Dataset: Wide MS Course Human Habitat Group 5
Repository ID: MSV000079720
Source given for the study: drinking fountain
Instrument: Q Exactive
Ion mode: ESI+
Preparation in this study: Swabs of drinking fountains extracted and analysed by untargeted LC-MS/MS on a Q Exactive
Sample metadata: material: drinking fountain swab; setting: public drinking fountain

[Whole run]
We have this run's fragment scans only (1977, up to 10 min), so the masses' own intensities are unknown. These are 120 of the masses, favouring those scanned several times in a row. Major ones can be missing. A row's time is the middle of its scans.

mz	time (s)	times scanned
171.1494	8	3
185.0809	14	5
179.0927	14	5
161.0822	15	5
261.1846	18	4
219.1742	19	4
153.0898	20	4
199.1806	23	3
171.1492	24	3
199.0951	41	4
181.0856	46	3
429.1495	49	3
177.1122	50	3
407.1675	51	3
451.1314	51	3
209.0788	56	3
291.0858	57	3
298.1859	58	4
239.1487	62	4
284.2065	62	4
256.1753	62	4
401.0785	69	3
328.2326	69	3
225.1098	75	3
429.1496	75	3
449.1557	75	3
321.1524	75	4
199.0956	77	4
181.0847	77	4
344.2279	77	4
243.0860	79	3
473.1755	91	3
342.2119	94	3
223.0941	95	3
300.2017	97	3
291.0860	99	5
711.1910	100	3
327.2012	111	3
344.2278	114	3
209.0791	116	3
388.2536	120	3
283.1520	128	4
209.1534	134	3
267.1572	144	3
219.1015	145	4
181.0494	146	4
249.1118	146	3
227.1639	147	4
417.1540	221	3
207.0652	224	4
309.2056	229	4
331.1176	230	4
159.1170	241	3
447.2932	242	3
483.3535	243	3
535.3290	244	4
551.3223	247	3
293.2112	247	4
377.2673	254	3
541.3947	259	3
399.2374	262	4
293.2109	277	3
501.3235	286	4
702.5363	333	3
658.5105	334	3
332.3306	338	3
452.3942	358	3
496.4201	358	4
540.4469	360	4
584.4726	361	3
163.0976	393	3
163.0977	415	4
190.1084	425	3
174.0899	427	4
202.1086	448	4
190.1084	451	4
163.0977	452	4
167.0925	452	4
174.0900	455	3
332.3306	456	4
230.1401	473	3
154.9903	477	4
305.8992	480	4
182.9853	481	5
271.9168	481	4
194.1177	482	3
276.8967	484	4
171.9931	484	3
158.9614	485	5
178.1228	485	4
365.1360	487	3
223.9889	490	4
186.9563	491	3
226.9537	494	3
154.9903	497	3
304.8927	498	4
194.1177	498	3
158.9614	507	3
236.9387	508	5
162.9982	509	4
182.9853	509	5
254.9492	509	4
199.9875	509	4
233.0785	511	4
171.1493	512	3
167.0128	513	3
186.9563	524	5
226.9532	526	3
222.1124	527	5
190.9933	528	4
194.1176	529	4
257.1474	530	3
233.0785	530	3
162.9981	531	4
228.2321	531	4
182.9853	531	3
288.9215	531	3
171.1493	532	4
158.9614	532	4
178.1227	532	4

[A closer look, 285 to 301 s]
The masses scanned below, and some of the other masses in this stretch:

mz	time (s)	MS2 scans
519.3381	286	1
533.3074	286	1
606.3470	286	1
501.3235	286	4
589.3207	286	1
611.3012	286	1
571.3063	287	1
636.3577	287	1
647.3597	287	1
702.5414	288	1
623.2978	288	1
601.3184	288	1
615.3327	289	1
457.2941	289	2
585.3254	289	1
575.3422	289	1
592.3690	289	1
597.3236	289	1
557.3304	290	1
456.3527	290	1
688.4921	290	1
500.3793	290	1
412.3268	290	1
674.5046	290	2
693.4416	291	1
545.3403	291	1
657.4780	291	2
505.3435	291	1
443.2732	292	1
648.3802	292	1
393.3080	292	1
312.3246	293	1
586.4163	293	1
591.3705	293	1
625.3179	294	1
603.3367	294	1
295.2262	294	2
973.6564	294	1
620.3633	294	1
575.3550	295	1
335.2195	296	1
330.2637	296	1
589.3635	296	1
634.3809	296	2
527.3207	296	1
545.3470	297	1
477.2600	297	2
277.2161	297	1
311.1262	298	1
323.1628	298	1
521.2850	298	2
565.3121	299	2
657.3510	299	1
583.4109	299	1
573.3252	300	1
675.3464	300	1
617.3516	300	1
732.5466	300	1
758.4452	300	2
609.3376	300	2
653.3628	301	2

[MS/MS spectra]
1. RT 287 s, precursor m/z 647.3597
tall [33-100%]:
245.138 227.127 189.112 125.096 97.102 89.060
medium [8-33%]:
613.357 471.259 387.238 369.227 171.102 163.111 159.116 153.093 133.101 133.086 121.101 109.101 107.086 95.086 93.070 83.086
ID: Fragments with one fitting formula: 171.102 C9H15O3+, 159.116 C12H15+, 125.096 C8H13O+, 121.101 C9H13+, 109.101 C8H13+, 107.086 C8H11+, 97.102 C7H13+, 95.086 C7H11+, 93.070 C7H9+, 89.060 C4H9O2+, 83.086 C6H11+. Often a marker: 89.060 (polyethylene glycol unit); isomers are possible. No confident formula. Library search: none.

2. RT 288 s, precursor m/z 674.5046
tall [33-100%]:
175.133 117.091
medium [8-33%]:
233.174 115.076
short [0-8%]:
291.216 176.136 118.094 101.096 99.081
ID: [M+NH4]+ of C33H68O12, probably PPG (11), CC(O)COC(C)COC(C)COC(C)COC(C)COC(C)COC(C)COC(C)COC(C)COC(C)COC(C)CO. Likely class: Organooxygen compounds.
Ranked candidates for C33H68O12 [M+NH4]+: PPG (11), CC(O)COC(C)COC(C)COC(C)COC(C)COC(C)COC(C)COC(C)COC(C)COC(C)COC(C)CO (71%) | none of these (29%)
Peak formulas, by exact mass: 233.174 C12H25O4+ | 175.133 C9H19O3+ | 117.091 C6H13O2+ | 115.076 C6H11O2+ | 101.096 C6H13O+ | 99.081 C6H11O+

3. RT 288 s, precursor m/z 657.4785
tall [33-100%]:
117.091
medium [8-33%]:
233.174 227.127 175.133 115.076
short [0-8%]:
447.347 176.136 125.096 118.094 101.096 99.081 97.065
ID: Elutes with scan 2, and the two masses fit one molecule, C33H68O12, as [M+NH4]+ there and [M+H]+ here. [M+H]+ of C33H68O12, probably PPG (11), CC(O)COC(C)COC(C)COC(C)COC(C)COC(C)COC(C)COC(C)COC(C)COC(C)COC(C)CO. Likely class: Organooxygen compounds. This scan alone may not settle the call.
Ranked candidates for C33H68O12 [M+H]+: PPG (11), CC(O)COC(C)COC(C)COC(C)COC(C)COC(C)COC(C)COC(C)COC(C)COC(C)COC(C)CO (81%) | none of these (19%)
Peak formulas, by exact mass: 233.174 C12H25O4+ | 227.127 C12H19O4+ | 175.133 C9H19O3+ | 117.091 C6H13O2+ | 115.076 C6H11O2+ | 101.096 C6H13O+ | 99.081 C6H11O+

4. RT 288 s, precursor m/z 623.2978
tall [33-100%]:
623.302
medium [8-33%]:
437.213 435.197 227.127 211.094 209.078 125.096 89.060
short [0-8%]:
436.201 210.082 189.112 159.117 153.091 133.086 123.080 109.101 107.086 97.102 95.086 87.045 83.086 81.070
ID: Fragments with one fitting formula: 159.117 C12H15+, 125.096 C8H13O+, 123.080 C8H11O+, 109.101 C8H13+, 107.086 C8H11+, 97.102 C7H13+, 95.086 C7H11+, 89.060 C4H9O2+, 87.045 C4H7O2+, 83.086 C6H11+, 81.070 C6H9+. Often a marker: 89.060 (polyethylene glycol unit); isomers are possible. No confident formula. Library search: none.

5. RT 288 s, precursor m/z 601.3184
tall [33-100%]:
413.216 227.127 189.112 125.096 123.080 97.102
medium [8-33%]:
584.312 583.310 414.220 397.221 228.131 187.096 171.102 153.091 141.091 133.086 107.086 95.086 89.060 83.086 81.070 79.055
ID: Neutral losses: H2O to 583.310. Fragments with one fitting formula: 171.102 C9H15O3+, 125.096 C8H13O+, 123.080 C8H11O+, 107.086 C8H11+, 97.102 C7H13+, 95.086 C7H11+, 89.060 C4H9O2+, 83.086 C6H11+, 81.070 C6H9+, 79.055 C6H7+. Often a marker: 89.060 (polyethylene glycol unit); isomers are possible. Candidate ion formulas, none certain: C28H50NaO12+, score 0.30; C34H49O7S+, score 0.11. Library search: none.

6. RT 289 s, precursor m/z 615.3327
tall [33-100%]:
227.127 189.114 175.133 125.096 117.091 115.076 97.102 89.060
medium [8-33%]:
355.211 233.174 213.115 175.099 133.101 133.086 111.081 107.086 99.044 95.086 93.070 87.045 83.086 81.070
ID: Fragments with one fitting formula: 125.096 C8H13O+, 117.091 C6H13O2+, 115.076 C6H11O2+, 111.081 C7H11O+, 107.086 C8H11+, 99.044 C5H7O2+, 97.102 C7H13+, 95.086 C7H11+, 93.070 C7H9+, 89.060 C4H9O2+, 87.045 C4H7O2+, 83.086 C6H11+, 81.070 C6H9+. Often a marker: 89.060 (polyethylene glycol unit); isomers are possible. Candidate ion formulas, none certain: C26H51N2O14+, score 0.29. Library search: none.

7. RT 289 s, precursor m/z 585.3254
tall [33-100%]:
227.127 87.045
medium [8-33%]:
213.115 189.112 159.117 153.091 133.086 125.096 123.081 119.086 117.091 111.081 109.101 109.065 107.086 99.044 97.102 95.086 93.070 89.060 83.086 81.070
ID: Ion formula probably C30H49O11+.
Peak formulas, by exact mass: 227.127 C12H19O4+ | 189.112 C9H17O4+ | 159.117 C12H15+ | 153.091 C9H13O2+ | 125.096 C8H13O+ | 123.081 C8H11O+ | 119.086 C9H11+ | 117.091 C6H13O2+ | 111.081 C7H11O+ | 109.101 C8H13+ | 109.065 C7H9O+ | 107.086 C8H11+ | 99.044 C5H7O2+ | 97.102 C7H13+ | 95.086 C7H11+ | 93.070 C7H9+ | 89.060 C4H9O2+ | 87.045 C4H7O2+ | 83.086 C6H11+ | 81.070 C6H9+

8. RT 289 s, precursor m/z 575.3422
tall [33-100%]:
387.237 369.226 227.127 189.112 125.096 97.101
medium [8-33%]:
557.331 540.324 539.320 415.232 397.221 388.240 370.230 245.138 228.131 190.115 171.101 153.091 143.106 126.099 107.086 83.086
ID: Ion formula probably C29H51O11+.
Peak formulas, by exact mass: 557.331 C29H49O10+ (loss of H2O) | 539.320 C29H47O9+ (loss of 2 H2O) | 415.232 C21H35O8+ (loss of C8H16O3) | 397.221 C21H33O7+ (loss of C8H18O4) | 387.237 C20H35O7+ (loss of C9H16O4) | 369.226 C20H33O6+ | 245.138 C12H21O5+ | 227.127 C12H19O4+ | 189.112 C9H17O4+ | 171.101 C9H15O3+ | 153.091 C9H13O2+ | 143.106 C8H15O2+ | 125.096 C8H13O+ | 107.086 C8H11+ | 97.101 C7H13+ | 83.086 C6H11+

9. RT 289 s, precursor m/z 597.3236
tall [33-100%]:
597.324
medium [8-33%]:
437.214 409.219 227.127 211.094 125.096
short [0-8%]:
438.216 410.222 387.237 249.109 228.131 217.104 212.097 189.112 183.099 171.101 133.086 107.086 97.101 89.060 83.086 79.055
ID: Ion formula probably C29H50NaO11+.
Peak formulas, by exact mass: 597.324 C29H50NaO11+ precursor | 437.214 C21H34NaO8+ (loss of C8H16O3) | 409.219 C20H34NaO7+ (loss of C9H16O4) | 249.109 C12H18NaO4+ | 227.127 C12H19O4+ | 217.104 C8H18NaO5+ | 211.094 C9H16NaO4+ | 189.112 C9H17O4+ | 183.099 C8H16NaO3+ | 171.101 C9H15O3+ | 125.096 C8H13O+ | 107.086 C8H11+ | 97.101 C7H13+ | 89.060 C4H9O2+ | 83.086 C6H11+ | 79.055 C6H7+

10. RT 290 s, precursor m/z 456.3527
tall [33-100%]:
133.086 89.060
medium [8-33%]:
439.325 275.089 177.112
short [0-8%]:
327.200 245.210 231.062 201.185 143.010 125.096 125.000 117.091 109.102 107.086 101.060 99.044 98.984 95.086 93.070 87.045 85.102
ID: Ion C22H50NO8+, likely [M+NH4]+ of C22H46O8; structure open.
Ranked candidates for C22H46O8 [M+NH4]+: CCCCCCCCOCCOCCOCCOCCOCCOCCOCCO (50%) | CCCCC(CC)COCCOCCOCCOCCOCCOCCOCCO (7%) | none of these (43%)
Peak formulas, by exact mass: 439.325 C22H47O8+ (loss of NH3) | 327.200 C14H31O8+ (loss of C8H19N) | 245.210 C14H29O3+ | 201.185 C12H25O2+ | 125.096 C8H13O+ | 117.091 C6H13O2+ | 109.102 C8H13+ | 107.086 C8H11+ | 101.060 C5H9O2+ | 99.044 C5H7O2+ | 95.086 C7H11+ | 93.070 C7H9+ | 89.060 C4H9O2+ | 87.045 C4H7O2+ | 85.102 C6H13+

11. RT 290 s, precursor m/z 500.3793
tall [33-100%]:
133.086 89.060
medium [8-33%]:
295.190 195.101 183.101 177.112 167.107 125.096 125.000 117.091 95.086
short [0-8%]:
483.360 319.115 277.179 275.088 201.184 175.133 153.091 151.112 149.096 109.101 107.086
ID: Ion C24H54NO9+, likely [M+NH4]+ of C24H50O9; structure open. Likely class: Organooxygen compounds.
Ranked candidates for C24H50O9 [M+NH4]+: CCCCCCCCOCCOCCOCCOCCOCCOCCOCCOCCO (37%) | none of these (63%)
Peak formulas, by exact mass: 201.184 C12H25O2+ | 195.101 C11H15O3+ | 183.101 C10H15O3+ | 175.133 C9H19O3+ | 167.107 C10H15O2+ | 153.091 C9H13O2+ | 151.112 C10H15O+ | 149.096 C10H13O+ | 125.096 C8H13O+ | 117.091 C6H13O2+ | 109.101 C8H13+ | 107.086 C8H11+ | 95.086 C7H11+ | 89.060 C4H9O2+

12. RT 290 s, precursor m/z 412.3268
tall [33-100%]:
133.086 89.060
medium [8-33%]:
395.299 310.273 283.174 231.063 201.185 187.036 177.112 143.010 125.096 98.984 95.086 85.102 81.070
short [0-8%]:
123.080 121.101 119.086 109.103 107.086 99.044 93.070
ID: Ion C20H46NO7+, likely [M+NH4]+ of C20H42O7; structure open.
Ranked candidates for C20H42O7 [M+NH4]+: CCCCCCCCOCCOCCOCCOCCOCCOCCO (38%) | CCCCC(CC)COCCOCCOCCOCCOCCOCCO (4%) | none of these (58%)
Peak formulas, by exact mass: 395.299 C20H43O7+ (loss of NH3) | 310.273 C19H36NO2+ | 283.174 C12H27O7+ (loss of C8H19N) | 201.185 C12H25O2+ | 125.096 C8H13O+ | 123.080 C8H11O+ | 121.101 C9H13+ | 119.086 C9H11+ | 107.086 C8H11+ | 99.044 C5H7O2+ | 95.086 C7H11+ | 93.070 C7H9+ | 89.060 C4H9O2+ | 85.102 C6H13+ | 81.070 C6H9+

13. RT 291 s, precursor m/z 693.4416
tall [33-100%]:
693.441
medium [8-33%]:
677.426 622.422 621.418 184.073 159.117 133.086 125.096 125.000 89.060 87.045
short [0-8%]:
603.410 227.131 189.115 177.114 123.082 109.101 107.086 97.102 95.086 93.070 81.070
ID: Fragments with one fitting formula: 159.117 C12H15+, 125.096 C8H13O+, 109.101 C8H13+, 107.086 C8H11+, 97.102 C7H13+, 95.086 C7H11+, 93.070 C7H9+, 89.060 C4H9O2+, 87.045 C4H7O2+, 81.070 C6H9+. Often a marker: 89.060 (polyethylene glycol unit); isomers are possible. No confident formula. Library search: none.

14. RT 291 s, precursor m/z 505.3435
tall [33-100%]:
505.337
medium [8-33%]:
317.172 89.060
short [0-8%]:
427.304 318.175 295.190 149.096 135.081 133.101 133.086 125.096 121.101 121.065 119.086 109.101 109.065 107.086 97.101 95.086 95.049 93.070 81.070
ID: Fragments with one fitting formula: 135.081 C9H11O+, 125.096 C8H13O+, 121.101 C9H13+, 121.065 C8H9O+, 119.086 C9H11+, 109.101 C8H13+, 109.065 C7H9O+, 107.086 C8H11+, 97.101 C7H13+, 95.086 C7H11+, 95.049 C6H7O+, 93.070 C7H9+, 89.060 C4H9O2+, 81.070 C6H9+. Often a marker: 89.060 (polyethylene glycol unit); isomers are possible. No confident formula. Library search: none.

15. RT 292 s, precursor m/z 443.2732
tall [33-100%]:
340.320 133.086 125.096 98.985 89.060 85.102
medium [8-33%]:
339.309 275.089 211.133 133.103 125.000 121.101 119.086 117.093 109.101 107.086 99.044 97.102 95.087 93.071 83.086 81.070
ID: Fragments with one fitting formula: 125.096 C8H13O+, 121.101 C9H13+, 119.086 C9H11+, 109.101 C8H13+, 107.086 C8H11+, 99.044 C5H7O2+, 97.102 C7H13+, 89.060 C4H9O2+, 85.102 C6H13+, 83.086 C6H11+, 81.070 C6H9+. Often a marker: 89.060 (polyethylene glycol unit); isomers are possible. No confident formula. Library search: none.

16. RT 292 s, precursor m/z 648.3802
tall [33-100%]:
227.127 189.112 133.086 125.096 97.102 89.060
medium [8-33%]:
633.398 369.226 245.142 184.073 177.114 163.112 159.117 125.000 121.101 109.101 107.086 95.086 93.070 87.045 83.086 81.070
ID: Candidate ion formulas, none certain: C28H58NO15+, score 0.75. If right, neutral C28H54O15, [M+NH4]+. Assuming C28H58NO15+: fragment formulas: 227.127 C12H19O4+, 189.112 C9H17O4+, 163.112 C11H15O+, 159.117 C12H15+, 125.096 C8H13O+, 121.101 C9H13+, 109.101 C8H13+, 107.086 C8H11+, 97.102 C7H13+, 95.086 C7H11+, 93.070 C7H9+, 89.060 C4H9O2+, 87.045 C4H7O2+, 83.086 C6H11+, 81.070 C6H9+. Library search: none.

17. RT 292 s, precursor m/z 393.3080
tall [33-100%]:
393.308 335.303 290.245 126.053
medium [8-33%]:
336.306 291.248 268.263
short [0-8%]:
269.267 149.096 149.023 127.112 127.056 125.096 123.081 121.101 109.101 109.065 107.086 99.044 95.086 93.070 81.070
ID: Tentatively Myristamidopropyl betaine, CCCCCCCCCCCCCC(=O)NCCC[N+](C)(C)CC(=O)[O-] or a related isomer (C21H42N2O3, [M+Na]+). This scan alone may not settle the call.
Peak formulas, by exact mass: 393.308 C21H42N2NaO3+ precursor | 335.303 C19H40N2NaO+ (loss of C2H2O2) | 290.245 C17H33NNaO+ (loss of C4H9NO2) | 268.263 C17H34NO+ (loss of C4H8NNaO2) | 149.096 C10H13O+ | 127.112 C8H15O+ | 126.053 C4H9NNaO2+ | 125.096 C8H13O+ | 123.081 C8H11O+ | 121.101 C9H13+ | 109.101 C8H13+ | 109.065 C7H9O+ | 107.086 C8H11+ | 99.044 C5H7O2+ | 95.086 C7H11+ | 93.070 C7H9+ | 81.070 C6H9+

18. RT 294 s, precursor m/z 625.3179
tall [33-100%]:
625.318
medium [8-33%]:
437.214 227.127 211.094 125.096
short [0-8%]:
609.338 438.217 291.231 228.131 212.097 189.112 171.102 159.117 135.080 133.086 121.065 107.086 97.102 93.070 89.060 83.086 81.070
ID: Ion formula probably C30H50NaO12+.
Peak formulas, by exact mass: 625.318 C30H50NaO12+ precursor | 437.214 C21H34NaO8+ (loss of C9H16O4) | 227.127 C12H19O4+ | 211.094 C9H16NaO4+ | 189.112 C9H17O4+ | 171.102 C9H15O3+ | 159.117 C12H15+ | 135.080 C9H11O+ | 125.096 C8H13O+ | 121.065 C8H9O+ | 107.086 C8H11+ | 97.102 C7H13+ | 93.070 C7H9+ | 89.060 C4H9O2+ | 83.086 C6H11+ | 81.070 C6H9+

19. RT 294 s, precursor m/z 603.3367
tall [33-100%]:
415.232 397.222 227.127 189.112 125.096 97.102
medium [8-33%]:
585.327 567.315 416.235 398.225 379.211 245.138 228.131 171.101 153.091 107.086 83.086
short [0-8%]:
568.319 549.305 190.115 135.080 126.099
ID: Ion formula probably C30H51O12+.
Peak formulas, by exact mass: 585.327 C30H49O11+ (loss of H2O) | 567.315 C30H47O10+ (loss of 2 H2O) | 549.305 C30H45O9+ (loss of 3 H2O) | 415.232 C21H35O8+ (loss of C9H16O4) | 397.222 C21H33O7+ | 379.211 C21H31O6+ | 245.138 C12H21O5+ | 227.127 C12H19O4+ | 189.112 C9H17O4+ | 171.101 C9H15O3+ | 153.091 C9H13O2+ | 135.080 C9H11O+ | 125.096 C8H13O+ | 107.086 C8H11+ | 97.102 C7H13+ | 83.086 C6H11+

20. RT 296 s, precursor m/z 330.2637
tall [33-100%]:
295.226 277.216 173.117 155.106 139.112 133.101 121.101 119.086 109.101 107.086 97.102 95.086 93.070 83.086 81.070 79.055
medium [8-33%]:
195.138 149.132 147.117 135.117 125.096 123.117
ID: Ion C18H36NO4+, likely [M+NH4]+ of C18H32O4; structure open.
Peak formulas, by exact mass: 295.226 C18H31O3+ (loss of H2O + NH3) | 277.216 C18H29O2+ (loss of 2 H2O + NH3) | 173.117 C9H17O3+ (loss of C9H19NO) | 155.106 C9H15O2+ (loss of C9H21NO2) | 149.132 C11H17+ | 147.117 C11H15+ | 139.112 C9H15O+ (loss of C9H21NO3) | 135.117 C10H15+ | 125.096 C8H13O+ | 123.117 C9H15+ | 121.101 C9H13+ | 119.086 C9H11+ | 109.101 C8H13+ | 107.086 C8H11+ | 97.102 C7H13+ | 95.086 C7H11+ | 93.070 C7H9+ | 83.086 C6H11+ | 81.070 C6H9+ | 79.055 C6H7+

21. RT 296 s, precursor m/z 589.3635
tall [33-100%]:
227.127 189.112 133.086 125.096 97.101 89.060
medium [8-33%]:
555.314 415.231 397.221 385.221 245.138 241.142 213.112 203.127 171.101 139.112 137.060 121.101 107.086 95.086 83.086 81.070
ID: Fragments with one fitting formula: 171.101 C9H15O3+, 139.112 C9H15O+, 125.096 C8H13O+, 121.101 C9H13+, 107.086 C8H11+, 97.101 C7H13+, 95.086 C7H11+, 89.060 C4H9O2+, 83.086 C6H11+, 81.070 C6H9+. Often a marker: 89.060 (polyethylene glycol unit); isomers are possible. No confident formula. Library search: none.

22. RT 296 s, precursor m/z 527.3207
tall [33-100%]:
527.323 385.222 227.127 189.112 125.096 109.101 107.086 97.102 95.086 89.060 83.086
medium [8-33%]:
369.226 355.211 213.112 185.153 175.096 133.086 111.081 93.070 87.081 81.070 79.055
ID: Candidate ion formulas, none certain: C28H47O9+, score 0.81. Assuming C28H47O9+: assigned ions: 385.222 C20H33O7+, 369.226 C20H33O6+, 355.211 C19H31O6+, 227.127 C12H19O4+, 213.112 C11H17O4+, 189.112 C9H17O4+, 185.153 C11H21O2+, 175.096 C8H15O4+, 125.096 C8H13O+, 111.081 C7H11O+, 109.101 C8H13+, 107.086 C8H11+, 97.102 C7H13+, 95.086 C7H11+, 93.070 C7H9+, 89.060 C4H9O2+, 87.081 C5H11O+, 83.086 C6H11+, 81.070 C6H9+, 79.055 C6H7+. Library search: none.

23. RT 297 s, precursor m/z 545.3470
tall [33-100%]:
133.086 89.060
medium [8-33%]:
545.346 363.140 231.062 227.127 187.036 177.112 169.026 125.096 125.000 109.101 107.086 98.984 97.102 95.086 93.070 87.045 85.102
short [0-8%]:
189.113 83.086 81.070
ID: Ion formula probably C30H50NaO7+. This ion alone may not settle the call.
Peak formulas, by exact mass: 545.346 C30H50NaO7+ precursor | 231.062 C11H12NaO4+ | 227.127 C12H19O4+ | 189.113 C9H17O4+ | 187.036 C9H8NaO3+ | 169.026 C9H6NaO2+ | 125.096 C8H13O+ | 109.101 C8H13+ | 107.086 C8H11+ | 97.102 C7H13+ | 95.086 C7H11+ | 93.070 C7H9+ | 87.045 C4H7O2+ | 85.102 C6H13+ | 83.086 C6H11+ | 81.070 C6H9+

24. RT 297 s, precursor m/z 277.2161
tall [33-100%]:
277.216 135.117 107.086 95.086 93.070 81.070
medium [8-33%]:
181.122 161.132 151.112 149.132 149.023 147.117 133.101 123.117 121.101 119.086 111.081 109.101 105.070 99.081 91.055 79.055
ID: Appears at about the same time as scan 20, and the two masses fit one molecule, C18H32O4, as [M+NH4]+ there and [M+H-2H2O]+ here. The ion is then C18H29O2+.
Peak formulas, by exact mass: 277.216 C18H29O2+ precursor | 181.122 C11H17O2+ (loss of C7H12) | 161.132 C12H17+ (loss of C6H12O2) | 151.112 C10H15O+ (loss of C8H14O) | 149.132 C11H17+ (loss of C7H12O2) | 147.117 C11H15+ (loss of C7H14O2) | 135.117 C10H15+ (loss of C8H14O2) | 123.117 C9H15+ (loss of C9H14O2) | 121.101 C9H13+ (loss of C9H16O2) | 119.086 C9H11+ (loss of C9H18O2) | 111.081 C7H11O+ (loss of C11H18O) | 109.101 C8H13+ (loss of C10H16O2) | 107.086 C8H11+ (loss of C10H18O2) | 105.070 C8H9+ (loss of C10H20O2) | 99.081 C6H11O+ (loss of C12H18O) | 95.086 C7H11+ (loss of C11H18O2) | 93.070 C7H9+ (loss of C11H20O2) | 91.055 C7H7+ (loss of C11H22O2) | 81.070 C6H9+ (loss of C12H20O2) | 79.055 C6H7+ (loss of C12H22O2)

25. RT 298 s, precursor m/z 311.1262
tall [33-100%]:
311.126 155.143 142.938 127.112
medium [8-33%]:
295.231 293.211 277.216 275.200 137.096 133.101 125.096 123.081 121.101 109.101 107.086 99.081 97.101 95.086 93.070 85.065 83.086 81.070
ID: Fragments with one fitting formula: 155.143 C10H19O+, 137.096 C9H13O+, 127.112 C8H15O+, 125.096 C8H13O+, 123.081 C8H11O+, 121.101 C9H13+, 109.101 C8H13+, 107.086 C8H11+, 99.081 C6H11O+, 97.101 C7H13+, 95.086 C7H11+, 93.070 C7H9+, 85.065 C5H9O+, 83.086 C6H11+, 81.070 C6H9+. No confident formula. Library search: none.

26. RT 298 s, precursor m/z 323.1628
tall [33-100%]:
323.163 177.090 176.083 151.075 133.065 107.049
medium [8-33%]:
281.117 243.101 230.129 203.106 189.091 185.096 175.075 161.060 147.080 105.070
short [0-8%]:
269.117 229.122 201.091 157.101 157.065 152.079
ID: Neutral losses: C3H6 to 281.117. Candidate ion formulas, none certain: C21H23O3+, score 0.57. Assuming C21H23O3+: peaks explained: 281.117 C18H17O3+, 269.117 C17H17O3+, 243.101 C15H15O3+, 229.122 C15H17O2+, 203.106 C13H15O2+, 201.091 C13H13O2+, 189.091 C12H13O2+, 185.096 C13H13O+, 177.090 C11H13O2+, 175.075 C11H11O2+, 161.060 C10H9O2+, 157.101 C12H13+, 157.065 C11H9O+, 151.075 C9H11O2+, 147.080 C10H11O+, 133.065 C9H9O+, 107.049 C7H7O+, 105.070 C8H9+. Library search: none.

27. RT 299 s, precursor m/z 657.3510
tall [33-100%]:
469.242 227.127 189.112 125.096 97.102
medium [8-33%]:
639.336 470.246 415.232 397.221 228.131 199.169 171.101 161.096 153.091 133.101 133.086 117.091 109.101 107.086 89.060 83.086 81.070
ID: Ion C33H53O13+, likely [M+H]+ of C33H52O13; structure open. Likely class: Carboxylic acids and derivatives.
Peak formulas, by exact mass: 639.336 C33H51O12+ (loss of H2O) | 469.242 C24H37O9+ (loss of C9H16O4) | 415.232 C21H35O8+ | 397.221 C21H33O7+ | 227.127 C12H19O4+ | 199.169 C12H23O2+ | 189.112 C9H17O4+ | 171.101 C9H15O3+ | 161.096 C11H13O+ | 153.091 C9H13O2+ | 125.096 C8H13O+ | 117.091 C6H13O2+ | 109.101 C8H13+ | 107.086 C8H11+ | 97.102 C7H13+ | 89.060 C4H9O2+ | 83.086 C6H11+ | 81.070 C6H9+

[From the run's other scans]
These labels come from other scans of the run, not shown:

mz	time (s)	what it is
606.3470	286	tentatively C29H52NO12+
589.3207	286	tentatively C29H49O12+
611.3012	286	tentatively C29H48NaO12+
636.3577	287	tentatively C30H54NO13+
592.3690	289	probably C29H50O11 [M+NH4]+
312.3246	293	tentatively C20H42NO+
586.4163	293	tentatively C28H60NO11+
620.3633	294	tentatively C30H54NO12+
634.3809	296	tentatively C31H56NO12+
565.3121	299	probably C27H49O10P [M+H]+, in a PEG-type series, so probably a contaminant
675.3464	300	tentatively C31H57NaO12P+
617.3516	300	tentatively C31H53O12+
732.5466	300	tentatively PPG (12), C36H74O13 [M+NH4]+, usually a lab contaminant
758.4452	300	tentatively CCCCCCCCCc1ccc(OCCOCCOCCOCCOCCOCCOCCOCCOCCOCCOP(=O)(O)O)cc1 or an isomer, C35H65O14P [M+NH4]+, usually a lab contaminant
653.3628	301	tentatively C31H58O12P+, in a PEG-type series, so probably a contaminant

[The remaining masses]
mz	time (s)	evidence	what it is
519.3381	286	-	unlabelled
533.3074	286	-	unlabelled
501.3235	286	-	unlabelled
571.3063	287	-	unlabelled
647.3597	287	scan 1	unlabelled
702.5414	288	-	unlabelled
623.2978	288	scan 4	unlabelled
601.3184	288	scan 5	unlabelled
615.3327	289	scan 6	unlabelled
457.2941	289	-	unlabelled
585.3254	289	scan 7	tentatively C30H49O11+
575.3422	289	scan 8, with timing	probably [M+H]+ of the molecule that gives 592.3690 (C29H50O11)
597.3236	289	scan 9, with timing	probably [M+Na]+ of the molecule that gives 592.3690 (C29H50O11)
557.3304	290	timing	probably [M+H-H2O]+ of the molecule that gives 592.3690 (C29H50O11)
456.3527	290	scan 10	probably C22H46O8 [M+NH4]+
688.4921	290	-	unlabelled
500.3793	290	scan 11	probably C24H50O9 [M+NH4]+
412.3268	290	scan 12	probably C20H42O7 [M+NH4]+
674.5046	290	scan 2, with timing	probably [M+NH4]+ of the molecule that gives 657.4780 (likely PPG (11)), usually a lab contaminant
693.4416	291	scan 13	unlabelled
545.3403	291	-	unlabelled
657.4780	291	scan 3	likely PPG (11), C33H68O12 [M+H]+, usually a lab contaminant
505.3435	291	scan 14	unlabelled
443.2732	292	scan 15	unlabelled
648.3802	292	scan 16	unlabelled
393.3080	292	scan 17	tentatively Myristamidopropyl betaine or an isomer, C21H42N2O3 [M+Na]+, usually a lab contaminant
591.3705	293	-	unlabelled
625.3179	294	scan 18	tentatively C30H50NaO12+
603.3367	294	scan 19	tentatively C30H51O12+
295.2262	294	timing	probably [M+H-H2O]+ of the molecule that gives 330.2637 (C18H32O4)
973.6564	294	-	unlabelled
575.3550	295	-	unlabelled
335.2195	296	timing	probably [M+Na]+ of the molecule that gives 330.2637 (C18H32O4)
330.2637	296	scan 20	probably C18H32O4 [M+NH4]+
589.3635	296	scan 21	unlabelled
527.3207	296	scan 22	unlabelled
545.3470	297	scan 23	tentatively C30H50NaO7+
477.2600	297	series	likely a PEG-type polymer or detergent, in a series with steps of C2H4O
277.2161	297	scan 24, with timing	probably [M+H-2H2O]+ of the molecule that gives 330.2637 (C18H32O4)
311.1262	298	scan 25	unlabelled
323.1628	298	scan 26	unlabelled
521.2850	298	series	likely a PEG-type polymer or detergent, in a series with steps of C2H4O
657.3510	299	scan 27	probably C33H52O13 [M+H]+
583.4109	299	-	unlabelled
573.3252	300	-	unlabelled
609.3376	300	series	likely a PEG-type polymer or detergent, in a series with steps of C2H4O

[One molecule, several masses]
- At 289 s, 4 masses probably come from one molecule, C29H50O11: 592.3690 [M+NH4]+, 575.3422 [M+H]+, 597.3236 [M+Na]+ and 557.3304 [M+H-H2O]+.
- At 291 s, 2 masses probably come from one molecule, likely PPG (11) (C33H68O12), usually a lab contaminant: 657.4780 [M+H]+ and 674.5046 [M+NH4]+.
- At 296 s, 4 masses probably come from one molecule, C18H32O4: 330.2637 [M+NH4]+, 335.2195 [M+Na]+, 295.2262 [M+H-H2O]+ and 277.2161 [M+H-2H2O]+.